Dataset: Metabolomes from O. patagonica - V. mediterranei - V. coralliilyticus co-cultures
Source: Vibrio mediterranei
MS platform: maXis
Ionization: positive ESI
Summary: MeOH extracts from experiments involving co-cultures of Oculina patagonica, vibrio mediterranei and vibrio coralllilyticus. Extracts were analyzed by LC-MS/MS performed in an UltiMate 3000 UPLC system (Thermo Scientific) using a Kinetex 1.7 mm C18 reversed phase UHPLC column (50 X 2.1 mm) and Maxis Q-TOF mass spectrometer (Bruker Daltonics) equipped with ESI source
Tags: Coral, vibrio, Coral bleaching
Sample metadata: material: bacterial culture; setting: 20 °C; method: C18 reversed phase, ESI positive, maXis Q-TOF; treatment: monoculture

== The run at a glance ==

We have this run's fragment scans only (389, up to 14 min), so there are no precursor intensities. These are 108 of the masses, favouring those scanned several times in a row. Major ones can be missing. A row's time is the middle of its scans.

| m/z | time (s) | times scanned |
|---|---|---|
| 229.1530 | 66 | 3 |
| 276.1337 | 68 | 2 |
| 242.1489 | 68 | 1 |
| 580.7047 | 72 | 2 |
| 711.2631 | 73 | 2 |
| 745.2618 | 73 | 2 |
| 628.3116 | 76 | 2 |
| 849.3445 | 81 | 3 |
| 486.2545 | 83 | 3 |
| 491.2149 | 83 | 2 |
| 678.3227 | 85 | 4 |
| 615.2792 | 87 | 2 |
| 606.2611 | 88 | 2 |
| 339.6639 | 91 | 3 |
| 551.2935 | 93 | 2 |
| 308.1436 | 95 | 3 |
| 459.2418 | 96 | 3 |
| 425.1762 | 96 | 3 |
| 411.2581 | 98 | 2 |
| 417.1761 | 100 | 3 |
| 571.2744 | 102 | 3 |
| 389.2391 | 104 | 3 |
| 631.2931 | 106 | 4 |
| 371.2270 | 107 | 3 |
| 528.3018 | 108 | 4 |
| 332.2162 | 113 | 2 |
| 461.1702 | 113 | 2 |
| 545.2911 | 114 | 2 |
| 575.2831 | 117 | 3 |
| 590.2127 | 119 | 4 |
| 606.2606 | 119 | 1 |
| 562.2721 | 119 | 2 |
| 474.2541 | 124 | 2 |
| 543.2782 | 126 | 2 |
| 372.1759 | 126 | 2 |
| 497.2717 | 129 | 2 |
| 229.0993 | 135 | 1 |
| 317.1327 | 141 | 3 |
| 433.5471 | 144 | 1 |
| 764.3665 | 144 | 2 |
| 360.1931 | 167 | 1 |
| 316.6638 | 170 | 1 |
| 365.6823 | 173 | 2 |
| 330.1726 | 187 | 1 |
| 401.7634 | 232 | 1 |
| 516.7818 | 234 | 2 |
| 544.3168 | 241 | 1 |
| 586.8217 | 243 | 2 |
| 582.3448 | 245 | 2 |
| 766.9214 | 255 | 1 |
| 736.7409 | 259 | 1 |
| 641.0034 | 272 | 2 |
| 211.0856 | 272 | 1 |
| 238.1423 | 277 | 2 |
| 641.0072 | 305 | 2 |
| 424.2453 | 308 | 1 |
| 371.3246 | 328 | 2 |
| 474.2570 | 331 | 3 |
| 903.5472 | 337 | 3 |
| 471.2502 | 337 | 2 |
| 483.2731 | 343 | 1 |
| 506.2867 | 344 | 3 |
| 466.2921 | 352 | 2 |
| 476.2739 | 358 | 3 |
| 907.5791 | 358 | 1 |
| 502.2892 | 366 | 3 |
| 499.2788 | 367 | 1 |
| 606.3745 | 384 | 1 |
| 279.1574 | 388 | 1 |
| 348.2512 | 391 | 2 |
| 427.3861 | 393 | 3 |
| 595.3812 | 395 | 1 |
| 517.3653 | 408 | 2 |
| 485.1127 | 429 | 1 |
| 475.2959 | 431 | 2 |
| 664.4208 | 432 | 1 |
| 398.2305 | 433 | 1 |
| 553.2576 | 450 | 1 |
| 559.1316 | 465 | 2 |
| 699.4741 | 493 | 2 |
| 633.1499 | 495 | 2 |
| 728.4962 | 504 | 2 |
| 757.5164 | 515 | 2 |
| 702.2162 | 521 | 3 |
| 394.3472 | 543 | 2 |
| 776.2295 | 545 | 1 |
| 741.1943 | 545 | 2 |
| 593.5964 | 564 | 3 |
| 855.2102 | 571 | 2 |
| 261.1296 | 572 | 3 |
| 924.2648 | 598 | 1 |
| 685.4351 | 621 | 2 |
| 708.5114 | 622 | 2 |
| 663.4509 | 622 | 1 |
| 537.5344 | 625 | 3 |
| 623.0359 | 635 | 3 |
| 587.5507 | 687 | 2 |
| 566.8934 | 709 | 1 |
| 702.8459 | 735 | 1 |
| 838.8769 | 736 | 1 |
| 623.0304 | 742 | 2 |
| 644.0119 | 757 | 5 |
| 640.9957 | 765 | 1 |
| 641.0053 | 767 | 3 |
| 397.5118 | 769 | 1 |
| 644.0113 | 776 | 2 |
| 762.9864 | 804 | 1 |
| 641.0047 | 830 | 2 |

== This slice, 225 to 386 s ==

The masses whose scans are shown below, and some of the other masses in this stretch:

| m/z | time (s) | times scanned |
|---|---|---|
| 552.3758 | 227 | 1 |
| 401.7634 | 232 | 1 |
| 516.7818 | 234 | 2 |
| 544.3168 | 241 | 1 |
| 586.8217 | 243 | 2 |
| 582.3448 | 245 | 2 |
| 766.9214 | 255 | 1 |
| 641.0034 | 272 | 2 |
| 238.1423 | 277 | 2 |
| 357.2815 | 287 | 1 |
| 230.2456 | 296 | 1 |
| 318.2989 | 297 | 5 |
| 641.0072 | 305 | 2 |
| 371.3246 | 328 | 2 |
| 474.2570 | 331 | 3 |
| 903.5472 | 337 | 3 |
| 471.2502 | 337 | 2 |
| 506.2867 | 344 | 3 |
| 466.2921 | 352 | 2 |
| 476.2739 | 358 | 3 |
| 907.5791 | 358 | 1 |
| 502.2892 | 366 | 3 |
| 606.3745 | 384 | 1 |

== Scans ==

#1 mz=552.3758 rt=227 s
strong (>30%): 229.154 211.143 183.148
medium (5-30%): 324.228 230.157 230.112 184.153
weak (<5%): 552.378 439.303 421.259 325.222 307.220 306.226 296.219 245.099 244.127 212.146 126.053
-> Ion C28H50N5O6+, likely [M+H]+ of C28H49N5O6; structure open.
Peaks:
229.154: C11H21N2O3+
230.112: C9H16N3O4+
324.228: C17H30N3O3+
552.378: precursor
Chance of each structure for C28H49N5O6 [M+H]+:
CC(C)CC(N)C(=O)N1CCCC1C(=O)NC(CC(C)C)C(=O)N1CCCC1C(=O)NC(CC(C)C)C(=O)O (0.11)
CCC(C)C(N)C(=O)N1CCCC1C(=O)NC(C(=O)N1CCCC1C(=O)NC(C(=O)O)C(C)CC)C(C)CC (in silico) (0.04)
not listed (0.85)

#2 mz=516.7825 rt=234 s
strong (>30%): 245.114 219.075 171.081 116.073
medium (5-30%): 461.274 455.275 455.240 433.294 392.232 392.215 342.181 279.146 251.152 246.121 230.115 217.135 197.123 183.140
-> No formula scored well. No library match.

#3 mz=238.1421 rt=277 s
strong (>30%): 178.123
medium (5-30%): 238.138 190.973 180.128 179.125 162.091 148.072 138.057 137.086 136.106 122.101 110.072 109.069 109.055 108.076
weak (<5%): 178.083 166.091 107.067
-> Ion C13H20NO3+, likely [M+H]+ of C13H19NO3; structure open. This scan alone may not settle the call.
Peaks:
162.091: C10H12NO+
178.123: C11H16NO+

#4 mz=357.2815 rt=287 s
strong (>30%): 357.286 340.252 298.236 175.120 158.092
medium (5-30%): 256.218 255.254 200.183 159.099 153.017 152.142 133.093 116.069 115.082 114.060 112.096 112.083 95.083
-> Fragments with one fitting formula: 116.069 C5H10NO2+. No formula scored well. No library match.

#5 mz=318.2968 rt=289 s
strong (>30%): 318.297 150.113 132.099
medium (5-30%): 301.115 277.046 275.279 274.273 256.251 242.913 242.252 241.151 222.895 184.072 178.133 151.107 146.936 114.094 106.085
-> No formula scored well. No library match.

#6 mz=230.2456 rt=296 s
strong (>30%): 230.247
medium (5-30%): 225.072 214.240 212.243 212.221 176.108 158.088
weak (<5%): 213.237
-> Best ion formula, uncertain: C14H32NO+. This scan alone may not settle the call.

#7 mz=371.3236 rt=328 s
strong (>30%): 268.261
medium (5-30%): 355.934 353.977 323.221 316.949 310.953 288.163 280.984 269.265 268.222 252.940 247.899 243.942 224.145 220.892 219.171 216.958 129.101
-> Best ion formula, uncertain: C21H43N2O3+. This scan alone may not settle the call. Some main peaks are unassigned, so the spectrum may be mixed.

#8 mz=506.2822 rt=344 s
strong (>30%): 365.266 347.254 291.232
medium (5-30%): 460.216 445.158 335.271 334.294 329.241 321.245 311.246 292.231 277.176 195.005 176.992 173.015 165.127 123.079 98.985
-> Mass differences fit C2H8NO4P to 365.266. No formula scored well. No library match.

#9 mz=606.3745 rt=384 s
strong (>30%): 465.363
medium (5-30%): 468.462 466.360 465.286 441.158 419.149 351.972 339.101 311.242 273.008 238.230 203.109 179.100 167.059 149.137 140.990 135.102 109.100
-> Best ion formula, uncertain: C30H57NO9P+. This scan alone may not settle the call.

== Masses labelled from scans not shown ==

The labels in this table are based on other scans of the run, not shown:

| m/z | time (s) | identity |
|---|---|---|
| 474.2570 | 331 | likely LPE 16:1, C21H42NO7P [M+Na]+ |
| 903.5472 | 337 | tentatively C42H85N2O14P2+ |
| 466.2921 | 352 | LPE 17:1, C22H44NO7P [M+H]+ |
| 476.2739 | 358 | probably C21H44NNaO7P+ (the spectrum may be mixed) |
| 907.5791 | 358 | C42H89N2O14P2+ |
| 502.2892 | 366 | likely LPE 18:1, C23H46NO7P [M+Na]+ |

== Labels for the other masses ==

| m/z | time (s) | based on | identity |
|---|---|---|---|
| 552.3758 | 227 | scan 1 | probably C28H49N5O6 [M+H]+ |
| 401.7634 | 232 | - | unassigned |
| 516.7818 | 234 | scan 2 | unassigned |
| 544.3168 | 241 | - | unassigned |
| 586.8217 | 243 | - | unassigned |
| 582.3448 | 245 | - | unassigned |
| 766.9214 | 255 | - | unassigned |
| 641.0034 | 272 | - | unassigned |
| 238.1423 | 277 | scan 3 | probably C13H19NO3 [M+H]+ |
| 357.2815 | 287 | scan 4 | unassigned |
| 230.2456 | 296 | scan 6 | tentatively C14H32NO+ |
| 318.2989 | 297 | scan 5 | unassigned |
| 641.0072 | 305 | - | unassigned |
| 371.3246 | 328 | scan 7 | tentatively C21H43N2O3+ (the spectrum may be mixed) |
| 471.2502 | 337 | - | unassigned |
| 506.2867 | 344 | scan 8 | unassigned |
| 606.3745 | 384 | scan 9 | tentatively C30H57NO9P+ |